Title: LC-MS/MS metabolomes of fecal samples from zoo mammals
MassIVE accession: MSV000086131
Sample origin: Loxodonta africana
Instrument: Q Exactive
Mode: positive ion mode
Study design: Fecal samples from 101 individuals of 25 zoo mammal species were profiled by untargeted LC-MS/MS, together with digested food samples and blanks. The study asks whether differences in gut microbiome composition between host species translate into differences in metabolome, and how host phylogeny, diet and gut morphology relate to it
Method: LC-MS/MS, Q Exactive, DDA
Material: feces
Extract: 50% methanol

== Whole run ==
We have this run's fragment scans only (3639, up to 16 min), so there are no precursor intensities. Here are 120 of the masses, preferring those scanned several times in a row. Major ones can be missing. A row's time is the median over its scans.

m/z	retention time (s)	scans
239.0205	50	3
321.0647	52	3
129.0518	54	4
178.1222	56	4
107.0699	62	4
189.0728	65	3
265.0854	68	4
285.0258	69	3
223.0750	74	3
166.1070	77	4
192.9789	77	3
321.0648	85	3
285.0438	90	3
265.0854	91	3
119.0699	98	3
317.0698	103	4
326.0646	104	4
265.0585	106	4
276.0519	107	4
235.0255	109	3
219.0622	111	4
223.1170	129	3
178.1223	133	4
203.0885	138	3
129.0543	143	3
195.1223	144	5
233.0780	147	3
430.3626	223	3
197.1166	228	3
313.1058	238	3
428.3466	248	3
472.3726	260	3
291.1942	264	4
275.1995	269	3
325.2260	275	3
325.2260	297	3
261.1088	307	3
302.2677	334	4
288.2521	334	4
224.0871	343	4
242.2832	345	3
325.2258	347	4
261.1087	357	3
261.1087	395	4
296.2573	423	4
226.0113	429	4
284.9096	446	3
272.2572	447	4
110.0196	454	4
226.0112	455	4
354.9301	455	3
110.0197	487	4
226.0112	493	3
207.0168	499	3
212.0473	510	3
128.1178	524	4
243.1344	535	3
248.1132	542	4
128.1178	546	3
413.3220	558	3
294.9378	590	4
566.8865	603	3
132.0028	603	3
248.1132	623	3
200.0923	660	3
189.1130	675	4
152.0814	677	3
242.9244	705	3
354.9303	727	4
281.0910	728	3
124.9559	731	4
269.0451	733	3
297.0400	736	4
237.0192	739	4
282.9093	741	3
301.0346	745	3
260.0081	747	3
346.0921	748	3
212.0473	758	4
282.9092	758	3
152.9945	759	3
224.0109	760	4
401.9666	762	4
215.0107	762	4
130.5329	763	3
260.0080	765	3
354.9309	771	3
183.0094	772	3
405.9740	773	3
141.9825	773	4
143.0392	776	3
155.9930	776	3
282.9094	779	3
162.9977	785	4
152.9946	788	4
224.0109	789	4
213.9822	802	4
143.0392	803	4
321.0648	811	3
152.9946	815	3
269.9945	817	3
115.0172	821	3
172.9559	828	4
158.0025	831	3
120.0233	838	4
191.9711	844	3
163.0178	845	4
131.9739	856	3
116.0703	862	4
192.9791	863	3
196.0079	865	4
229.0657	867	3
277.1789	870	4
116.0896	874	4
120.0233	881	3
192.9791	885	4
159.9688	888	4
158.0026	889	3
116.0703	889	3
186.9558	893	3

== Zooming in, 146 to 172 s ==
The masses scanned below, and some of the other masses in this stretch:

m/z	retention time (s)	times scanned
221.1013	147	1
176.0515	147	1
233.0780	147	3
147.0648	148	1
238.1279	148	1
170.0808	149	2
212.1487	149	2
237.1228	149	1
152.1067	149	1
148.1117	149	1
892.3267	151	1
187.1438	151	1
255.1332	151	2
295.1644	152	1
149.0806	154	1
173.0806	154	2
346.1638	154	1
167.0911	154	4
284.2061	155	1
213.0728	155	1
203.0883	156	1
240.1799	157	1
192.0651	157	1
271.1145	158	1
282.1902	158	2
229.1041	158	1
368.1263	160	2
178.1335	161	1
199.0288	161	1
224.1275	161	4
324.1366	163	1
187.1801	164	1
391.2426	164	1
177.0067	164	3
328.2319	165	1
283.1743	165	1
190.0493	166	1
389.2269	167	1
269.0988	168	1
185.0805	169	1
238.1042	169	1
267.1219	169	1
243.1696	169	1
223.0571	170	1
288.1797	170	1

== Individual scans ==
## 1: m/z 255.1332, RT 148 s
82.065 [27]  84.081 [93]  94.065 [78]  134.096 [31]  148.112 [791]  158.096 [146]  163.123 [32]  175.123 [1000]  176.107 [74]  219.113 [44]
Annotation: [M+H]+ of C12H18N2O4, probably pyrraline, NC(CCCCn1c(C=O)ccc1CO)C(=O)O. Estimated probability 0.70. Class: Carboxylic acids and derivatives.
Candidates for C12H18N2O4 [M+H]+, with the chance of each:
pyrraline, NC(CCCCn1c(C=O)ccc1CO)C(=O)O: 70%
NC(CCCCc1cc(CO)[nH]c1C=O)C(=O)O: 4%
something else: 26%
Peak assignments:
84.081 = C5H10N+ (C7H9NO4 lost)
94.065 = C6H8N+ (C6H11NO4 lost)
148.112 = C10H14N+ (C2H5NO4 lost)
158.096 = C11H12N+
175.123 = C11H15N2+ (CH4O4 lost)
176.107 = C11H14NO+ (CH5NO3 lost)
219.113 = C12H15N2O2+ (2 H2O lost)

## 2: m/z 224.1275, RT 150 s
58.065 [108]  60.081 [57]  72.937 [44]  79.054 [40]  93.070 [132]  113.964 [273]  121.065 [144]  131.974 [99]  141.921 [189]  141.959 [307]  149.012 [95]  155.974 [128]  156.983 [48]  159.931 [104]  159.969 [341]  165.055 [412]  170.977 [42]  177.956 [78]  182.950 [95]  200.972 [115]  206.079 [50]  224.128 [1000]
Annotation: Tentative composition C12H18NO3+. This scan alone may not settle the call.

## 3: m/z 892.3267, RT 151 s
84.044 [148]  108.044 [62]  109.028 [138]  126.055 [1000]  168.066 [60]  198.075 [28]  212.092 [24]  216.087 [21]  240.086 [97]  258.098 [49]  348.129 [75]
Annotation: Small ions: 168.066 C8H10NO3+, 126.055 C6H8NO2+, 109.028 C6H5O2+, 108.044 C6H6NO+, 84.044 C4H6NO+.

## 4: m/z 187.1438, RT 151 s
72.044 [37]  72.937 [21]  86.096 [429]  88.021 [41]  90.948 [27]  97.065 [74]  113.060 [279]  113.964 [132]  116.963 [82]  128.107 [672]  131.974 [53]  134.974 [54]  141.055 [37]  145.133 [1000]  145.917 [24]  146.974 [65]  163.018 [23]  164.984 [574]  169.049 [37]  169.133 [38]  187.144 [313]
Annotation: [M+H]+ of C9H18N2O2; best candidate, uncertain: N-(5-acetamidopentyl)acetamide, CC(=O)NCCCCCNC(C)=O. Estimated probability 0.56.
Candidates for C9H18N2O2 [M+H]+, with the chance of each:
N-(5-acetamidopentyl)acetamide, CC(=O)NCCCCCNC(C)=O: 56%
something else: 44%
Peak assignments:
86.096 = C5H12N+ (C4H7NO2 lost)
97.065 = C6H9O+ (C3H10N2O lost)
113.060 = C6H9O2+ (C3H10N2 lost)
128.107 = C7H14NO+ (C2H5NO lost)
145.133 = C7H17N2O+ (C2H2O lost)
187.144 = C9H19N2O2+ precursor

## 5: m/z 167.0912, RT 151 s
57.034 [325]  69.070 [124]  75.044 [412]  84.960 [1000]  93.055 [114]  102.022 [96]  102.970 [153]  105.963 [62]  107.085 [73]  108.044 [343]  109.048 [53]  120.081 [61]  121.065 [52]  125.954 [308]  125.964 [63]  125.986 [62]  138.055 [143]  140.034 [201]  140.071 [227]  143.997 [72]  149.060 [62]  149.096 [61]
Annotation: C6H15O5+; most likely C6H14O5 as [M+H]+. No structure assigned. Much of the strong signal is not assigned to this ion.

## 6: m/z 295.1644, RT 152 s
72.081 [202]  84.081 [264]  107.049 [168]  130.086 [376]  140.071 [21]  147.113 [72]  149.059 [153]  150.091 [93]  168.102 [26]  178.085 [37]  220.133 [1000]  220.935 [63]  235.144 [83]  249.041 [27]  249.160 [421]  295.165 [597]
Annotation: C15H23N2O4+; most likely C15H22N2O4 as [M+H]+. No structure assigned. Estimated probability 0.96.
Peak assignments:
72.081 = C4H10N+
84.081 = C5H10N+
107.049 = C7H7O+ (C8H16N2O3 lost)
130.086 = C6H12NO2+ (C9H11NO2 lost)
147.113 = C6H15N2O2+ (C9H8O2 lost)
149.059 = C9H9O2+ (C6H14N2O2 lost)
150.091 = C9H12NO+ (C6H11NO3 lost)
220.133 = C13H18NO2+ (C2H5NO2 lost)
235.144 = C13H19N2O2+ (C2H4O2 lost)
249.160 = C14H21N2O2+ (CH2O2 lost)
295.165 = C15H23N2O4+ precursor

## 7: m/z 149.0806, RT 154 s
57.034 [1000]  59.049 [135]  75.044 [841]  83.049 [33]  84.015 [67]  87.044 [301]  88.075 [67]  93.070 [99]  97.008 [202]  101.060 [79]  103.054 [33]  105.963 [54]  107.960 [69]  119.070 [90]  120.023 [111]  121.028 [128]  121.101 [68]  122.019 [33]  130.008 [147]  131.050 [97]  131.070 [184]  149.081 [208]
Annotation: Ion formula C6H13O4+; adduct and structure open. Estimated probability 0.99.
Peak assignments:
57.034 = C3H5O+ (C3H8O3 lost)
59.049 = C3H7O+ (C3H6O3 lost)
75.044 = C3H7O2+ (C3H6O2 lost)
87.044 = C4H7O2+ (C2H6O2 lost)
101.060 = C5H9O2+ (CH4O2 lost)
119.070 = C5H11O3+ (CH2O lost)
131.070 = C6H11O3+ (H2O lost)
149.081 = C6H13O4+ precursor

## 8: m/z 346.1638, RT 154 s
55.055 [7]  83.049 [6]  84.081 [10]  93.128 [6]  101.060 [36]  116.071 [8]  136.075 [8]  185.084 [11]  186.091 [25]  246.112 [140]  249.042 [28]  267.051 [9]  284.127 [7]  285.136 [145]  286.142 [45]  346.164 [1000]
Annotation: Small ions: 116.071 C5H10NO2+, 101.060 C5H9O2+, 84.081 C5H10N+.

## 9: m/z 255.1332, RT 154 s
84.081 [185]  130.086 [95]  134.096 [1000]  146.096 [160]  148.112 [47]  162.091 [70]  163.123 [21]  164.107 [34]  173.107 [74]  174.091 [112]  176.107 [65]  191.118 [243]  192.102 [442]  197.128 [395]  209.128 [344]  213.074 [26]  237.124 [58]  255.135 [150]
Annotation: C12H19N2O4+; most likely C12H18N2O4 as [M+H]+. No structure assigned. Estimated probability 0.99.
Candidates for C12H18N2O4 [M+H]+, with the chance of each:
pyrraline, NC(CCCCn1c(C=O)ccc1CO)C(=O)O: 9%
NC(CCCCn1cccc1C(=O)CO)C(=O)O (in silico): 5%
something else: 86%
Peak assignments:
84.081 = C5H10N+ (C7H9NO4 lost)
130.086 = C6H12NO2+ (C6H7NO2 lost)
134.096 = C9H12N+ (C3H7NO4 lost)
146.096 = C10H12N+ (C2H7NO4 lost)
148.112 = C10H14N+ (C2H5NO4 lost)
162.091 = C10H12NO+ (C2H7NO3 lost)
173.107 = C11H13N2+
174.091 = C11H12NO+
176.107 = C11H14NO+ (CH5NO3 lost)
191.118 = C11H15N2O+ (CH2O2 + H2O lost)
192.102 = C11H14NO2+ (CH5NO2 lost)
197.128 = C10H17N2O2+ (C2H2O2 lost)
209.128 = C11H17N2O2+ (CH2O2 lost)
237.124 = C12H17N2O3+ (H2O lost)
255.135 = C12H19N2O4+ precursor

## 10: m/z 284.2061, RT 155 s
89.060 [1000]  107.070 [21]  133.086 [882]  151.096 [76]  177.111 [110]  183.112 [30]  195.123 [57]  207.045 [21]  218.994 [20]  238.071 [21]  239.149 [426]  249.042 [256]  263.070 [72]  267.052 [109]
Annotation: [M+NH4]+ of C12H26O6; best candidate, uncertain: 3,6,9,12,15-Pentaoxaheptadecan-1-ol, CCOCCOCCOCCOCCOCCO. Estimated probability 0.52.
Candidates for C12H26O6 [M+NH4]+, with the chance of each:
3,6,9,12,15-Pentaoxaheptadecan-1-ol, CCOCCOCCOCCOCCOCCO: 52%
something else: 48%
Peak assignments:
89.060 = C4H9O2+
133.086 = C6H13O3+
151.096 = C6H15O4+ (C6H15NO2 lost)
195.123 = C8H19O5+ (C4H11NO lost)
239.149 = C10H23O6+ (C2H7N lost)

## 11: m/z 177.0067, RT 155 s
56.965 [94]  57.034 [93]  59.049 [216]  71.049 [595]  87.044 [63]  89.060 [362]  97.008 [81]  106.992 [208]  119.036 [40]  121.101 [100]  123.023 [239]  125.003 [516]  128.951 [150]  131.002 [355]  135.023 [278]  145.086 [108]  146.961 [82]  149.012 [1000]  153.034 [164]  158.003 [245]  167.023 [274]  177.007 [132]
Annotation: Probably not a sample metabolite as such: calcium adduct ion, CaC5H8NO2Na+. Estimated probability 0.93.

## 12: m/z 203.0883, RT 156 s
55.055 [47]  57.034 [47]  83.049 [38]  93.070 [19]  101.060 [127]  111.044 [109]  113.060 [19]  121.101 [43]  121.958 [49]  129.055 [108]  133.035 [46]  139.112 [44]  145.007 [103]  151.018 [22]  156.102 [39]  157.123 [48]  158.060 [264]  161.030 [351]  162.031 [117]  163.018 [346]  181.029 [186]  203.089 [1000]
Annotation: Tentative composition C7H16NaO5+. This ion alone may not settle the call. Much of the strong signal is not assigned to this ion.

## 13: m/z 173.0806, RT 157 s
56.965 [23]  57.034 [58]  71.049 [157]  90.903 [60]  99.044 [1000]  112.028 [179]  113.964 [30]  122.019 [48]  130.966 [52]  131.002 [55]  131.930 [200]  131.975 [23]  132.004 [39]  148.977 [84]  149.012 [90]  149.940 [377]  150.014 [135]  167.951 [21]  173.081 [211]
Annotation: Tentative composition C8H13O4+. This spectrum alone may not be enough to confirm it. Estimated probability 0.65.
Candidates for C8H14O5 [M+H-H2O]+, with the chance of each:
2,3-dihydroxypropyl 5-oxopentanoate, O=CCCCC(=O)OCC(O)CO: 12%
something else: 88%
Peak assignments:
57.034 = C3H5O+ (C5H8O3 lost)
71.049 = C4H7O+ (C4H6O3 lost)
99.044 = C5H7O2+ (C3H6O2 lost)
173.081 = C8H13O4+ precursor

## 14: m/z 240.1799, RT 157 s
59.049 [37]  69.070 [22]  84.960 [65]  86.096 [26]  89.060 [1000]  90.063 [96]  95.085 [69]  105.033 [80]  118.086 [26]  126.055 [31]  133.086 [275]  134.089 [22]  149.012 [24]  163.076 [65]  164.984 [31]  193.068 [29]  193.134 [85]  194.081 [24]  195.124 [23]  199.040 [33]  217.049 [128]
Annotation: Tentative composition C10H26NO5+. Estimated probability 0.66.
Candidates for C10H22O5 [M+NH4]+, with the chance of each:
3,6,9,12-Tetraoxatetradecan-1-ol, CCOCCOCCOCCOCCO: 48%
something else: 52%
Peak assignments:
89.060 = C4H9O2+
95.085 = C7H11+

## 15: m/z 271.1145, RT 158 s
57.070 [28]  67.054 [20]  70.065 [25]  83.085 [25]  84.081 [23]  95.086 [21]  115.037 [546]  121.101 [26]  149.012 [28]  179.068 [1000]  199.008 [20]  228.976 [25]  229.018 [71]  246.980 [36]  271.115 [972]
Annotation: C11H20NaO6+; most likely C11H20O6 as [M+Na]+. No structure assigned. Estimated probability 0.99.
Peak assignments:
115.037 = C3H8NaO3+ (C8H12O3 lost)
179.068 = C8H12NaO3+ (C3H8O3 lost)
271.115 = C11H20NaO6+ precursor

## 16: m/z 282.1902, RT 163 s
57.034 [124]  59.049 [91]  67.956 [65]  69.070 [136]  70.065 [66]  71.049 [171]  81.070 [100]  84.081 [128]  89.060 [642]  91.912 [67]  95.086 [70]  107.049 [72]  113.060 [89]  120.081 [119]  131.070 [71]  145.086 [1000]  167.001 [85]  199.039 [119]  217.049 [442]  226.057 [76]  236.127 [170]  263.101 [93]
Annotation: C12H28NO6+; most likely C12H24O6 as [M+NH4]+. No structure assigned. Estimated probability 0.93.
Candidates for C12H24O6 [M+NH4]+, with the chance of each:
18-Crown-6, C1COCCOCCOCCOCCOCCO1: 26%
something else: 74%
Peak assignments:
57.034 = C3H5O+
59.049 = C3H7O+
69.070 = C5H9+
71.049 = C4H7O+
81.070 = C6H9+
89.060 = C4H9O2+ (C8H19NO4 lost)
95.086 = C7H11+
107.049 = C7H7O+
113.060 = C6H9O2+
131.070 = C6H11O3+
145.086 = C7H13O3+

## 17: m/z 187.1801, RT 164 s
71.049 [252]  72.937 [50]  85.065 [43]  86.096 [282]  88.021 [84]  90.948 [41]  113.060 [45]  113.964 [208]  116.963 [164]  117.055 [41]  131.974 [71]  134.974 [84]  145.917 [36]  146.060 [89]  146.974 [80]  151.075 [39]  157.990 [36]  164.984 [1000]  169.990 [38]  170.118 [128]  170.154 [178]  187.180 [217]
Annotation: Tentative composition C10H23N2O+. This scan alone may not settle the call. Much of the strong signal is not assigned to this ion.

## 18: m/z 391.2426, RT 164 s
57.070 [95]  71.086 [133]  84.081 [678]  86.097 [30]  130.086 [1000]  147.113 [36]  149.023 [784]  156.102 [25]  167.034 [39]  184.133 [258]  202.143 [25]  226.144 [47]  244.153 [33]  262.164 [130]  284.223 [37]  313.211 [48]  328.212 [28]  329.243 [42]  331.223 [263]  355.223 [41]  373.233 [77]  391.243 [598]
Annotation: C18H35N2O7+; most likely C18H34N2O7 as [M+H]+. No structure assigned. Estimated probability 0.98.
Peak assignments:
57.070 = C4H9+
71.086 = C5H11+
84.081 = C5H10N+
130.086 = C6H12NO2+
149.023 = C8H5O3+
184.133 = C10H18NO2+
226.144 = C12H20NO3+ (C6H15NO4 lost)
262.164 = C12H24NO5+ (C6H11NO2 lost)
329.243 = C17H33N2O4+ (CH2O3 lost)
331.223 = C16H31N2O5+ (C2H4O2 lost)
355.223 = C18H31N2O5+ (2 H2O lost)
373.233 = C18H33N2O6+ (H2O lost)
391.243 = C18H35N2O7+ precursor

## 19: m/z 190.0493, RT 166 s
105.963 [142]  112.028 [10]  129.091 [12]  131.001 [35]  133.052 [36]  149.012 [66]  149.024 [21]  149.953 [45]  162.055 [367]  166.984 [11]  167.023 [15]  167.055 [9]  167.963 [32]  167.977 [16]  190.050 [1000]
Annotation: C10H8NO3+; most likely C10H7NO3 as [M+H]+. No structure assigned. Estimated probability 0.97.
Peak assignments:
149.024 = C8H5O3+ (C2H3N lost)
162.055 = C9H8NO2+ (CO lost)
190.050 = C10H8NO3+ precursor

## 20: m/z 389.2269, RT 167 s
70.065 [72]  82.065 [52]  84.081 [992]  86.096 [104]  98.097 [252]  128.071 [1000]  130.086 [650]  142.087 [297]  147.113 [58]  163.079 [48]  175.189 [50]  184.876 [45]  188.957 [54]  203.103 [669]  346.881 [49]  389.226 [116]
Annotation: C18H33N2O7+; most likely C18H32N2O7 as [M+H]+. No structure assigned. Estimated probability 0.94.
Peak assignments:
70.065 = C4H8N+
82.065 = C5H8N+
84.081 = C5H10N+
86.096 = C5H12N+
98.097 = C6H12N+
128.071 = C6H10NO2+
130.086 = C6H12NO2+
142.087 = C7H12NO2+
147.113 = C6H15N2O2+
203.103 = C8H15N2O4+ (C10H18O3 lost)
389.226 = C18H33N2O7+ precursor

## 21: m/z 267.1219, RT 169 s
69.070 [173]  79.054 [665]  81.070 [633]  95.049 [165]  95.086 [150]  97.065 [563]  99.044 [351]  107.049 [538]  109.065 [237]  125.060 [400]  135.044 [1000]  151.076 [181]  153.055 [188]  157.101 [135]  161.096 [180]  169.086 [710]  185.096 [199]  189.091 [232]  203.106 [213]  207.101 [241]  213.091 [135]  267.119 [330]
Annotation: Ion formula C14H19O5+; adduct and structure open. Estimated probability 1.00.
Peak assignments:
69.070 = C5H9+ (C9H10O5 lost)
79.054 = C6H7+ (C8H12O5 lost)
81.070 = C6H9+ (C8H10O5 lost)
95.049 = C6H7O+ (C8H12O4 lost)
95.086 = C7H11+ (C7H8O5 lost)
97.065 = C6H9O+ (C8H10O4 lost)
99.044 = C5H7O2+ (C9H12O3 lost)
107.049 = C7H7O+ (C7H12O4 lost)
109.065 = C7H9O+ (C7H10O4 lost)
125.060 = C7H9O2+ (C7H10O3 lost)
135.044 = C8H7O2+ (C6H12O3 lost)
151.076 = C9H11O2+ (C5H8O3 lost)
153.055 = C8H9O3+ (C6H10O2 lost)
157.101 = C12H13+ (C2H6O5 lost)
161.096 = C11H13O+ (C3H6O4 lost)
169.086 = C9H13O3+ (C5H6O2 lost)
185.096 = C13H13O+
189.091 = C12H13O2+ (C2H6O3 lost)
203.106 = C13H15O2+ (CH2O2 + H2O lost)
207.101 = C12H15O3+ (C2H4O2 lost)
213.091 = C14H13O2+ (3 H2O lost)

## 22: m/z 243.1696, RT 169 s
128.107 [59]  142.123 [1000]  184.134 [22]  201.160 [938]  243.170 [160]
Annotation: C12H23N2O3+; most likely C12H22N2O3 as [M+H]+. No structure assigned. Estimated probability 0.72.
Peak assignments:
128.107 = C7H14NO+ (C5H9NO2 lost)
142.123 = C8H16NO+ (C4H7NO2 lost)
201.160 = C10H21N2O2+ (C2H2O lost)
243.170 = C12H23N2O3+ precursor

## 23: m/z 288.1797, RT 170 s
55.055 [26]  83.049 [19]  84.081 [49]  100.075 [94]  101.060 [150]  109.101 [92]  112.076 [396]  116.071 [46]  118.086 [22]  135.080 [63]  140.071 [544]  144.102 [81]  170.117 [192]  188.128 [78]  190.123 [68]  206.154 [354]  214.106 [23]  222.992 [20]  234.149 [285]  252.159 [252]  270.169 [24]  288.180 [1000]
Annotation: C14H26NO5+; most likely C14H25NO5 as [M+H]+. No structure assigned. Estimated probability 0.88.
Peak assignments:
55.055 = C4H7+
84.081 = C5H10N+
100.075 = C5H10NO+ (C9H16O4 lost)
101.060 = C5H9O2+ (C9H17NO3 lost)
109.101 = C8H13+ (C6H13NO5 lost)
112.076 = C6H10NO+ (C8H16O4 lost)
116.071 = C5H10NO2+ (C9H16O3 lost)
118.086 = C5H12NO2+ (C9H14O3 lost)
135.080 = C9H11O+
140.071 = C7H10NO2+ (C7H16O3 lost)
144.102 = C7H14NO2+ (C7H12O3 lost)
170.117 = C9H16NO2+ (C5H10O3 lost)
188.128 = C9H18NO3+ (C5H8O2 lost)
190.123 = C12H16NO+
206.154 = C13H20NO+
214.106 = C10H16NO4+ (C4H10O lost)
234.149 = C14H20NO2+ (3 H2O lost)
252.159 = C14H22NO3+ (2 H2O lost)
288.180 = C14H26NO5+ precursor

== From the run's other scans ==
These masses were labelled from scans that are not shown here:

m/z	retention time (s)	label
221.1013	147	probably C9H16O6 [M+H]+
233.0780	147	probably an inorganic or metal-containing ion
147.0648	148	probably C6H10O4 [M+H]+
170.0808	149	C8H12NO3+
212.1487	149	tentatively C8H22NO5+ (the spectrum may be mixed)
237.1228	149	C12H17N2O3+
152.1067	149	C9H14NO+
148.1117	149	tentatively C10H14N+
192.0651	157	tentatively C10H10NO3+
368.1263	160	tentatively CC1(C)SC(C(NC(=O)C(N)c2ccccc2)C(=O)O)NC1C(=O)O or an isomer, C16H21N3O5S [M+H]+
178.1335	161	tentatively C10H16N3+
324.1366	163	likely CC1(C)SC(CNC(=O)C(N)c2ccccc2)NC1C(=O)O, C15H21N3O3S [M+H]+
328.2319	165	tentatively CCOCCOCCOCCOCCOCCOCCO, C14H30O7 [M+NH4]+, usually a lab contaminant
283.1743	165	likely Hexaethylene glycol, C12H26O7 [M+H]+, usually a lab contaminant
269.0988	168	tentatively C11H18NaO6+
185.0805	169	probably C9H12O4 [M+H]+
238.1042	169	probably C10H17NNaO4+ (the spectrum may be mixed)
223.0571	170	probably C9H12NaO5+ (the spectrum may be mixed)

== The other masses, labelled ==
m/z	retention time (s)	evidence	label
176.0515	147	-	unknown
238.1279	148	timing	probably [M+NH4]+ of the molecule that gives 221.1013 (C9H16O6)
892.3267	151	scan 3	unknown
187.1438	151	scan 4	tentatively N-(5-acetamidopentyl)acetamide, C9H18N2O2 [M+H]+
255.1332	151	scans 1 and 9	likely pyrraline, C12H18N2O4 [M+H]+
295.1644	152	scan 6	probably C15H22N2O4 [M+H]+
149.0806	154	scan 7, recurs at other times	C6H13O4+ (perhaps background, or a peak's tail)
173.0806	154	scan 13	tentatively C8H13O4+
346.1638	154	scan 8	unknown
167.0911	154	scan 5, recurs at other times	probably C6H14O5 [M+H]+ (the spectrum may be mixed) (perhaps background, or a peak's tail)
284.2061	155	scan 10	tentatively 3,6,9,12,15-Pentaoxaheptadecan-1-ol, C12H26O6 [M+NH4]+, usually a lab contaminant
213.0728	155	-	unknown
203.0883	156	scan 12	tentatively C7H16NaO5+ (the spectrum may be mixed)
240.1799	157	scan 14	tentatively C10H26NO5+
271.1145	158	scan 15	probably C11H20O6 [M+Na]+
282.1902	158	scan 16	probably C12H24O6 [M+NH4]+
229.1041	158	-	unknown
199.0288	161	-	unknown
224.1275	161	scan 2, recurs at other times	tentatively C12H18NO3+ (perhaps background, or a peak's tail)
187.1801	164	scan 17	tentatively C10H23N2O+ (the spectrum may be mixed)
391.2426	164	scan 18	probably C18H34N2O7 [M+H]+
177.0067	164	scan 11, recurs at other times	probably a calcium adduct ion (perhaps background, or a peak's tail)
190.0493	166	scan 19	probably C10H7NO3 [M+H]+
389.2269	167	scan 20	probably C18H32N2O7 [M+H]+
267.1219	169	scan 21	C14H19O5+
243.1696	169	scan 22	probably C12H22N2O3 [M+H]+
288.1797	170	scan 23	probably C14H25NO5 [M+H]+

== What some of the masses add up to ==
- At 147 s, 2 masses probably come from one molecule, C9H16O6: 221.1013 [M+H]+ and 238.1279 [M+NH4]+.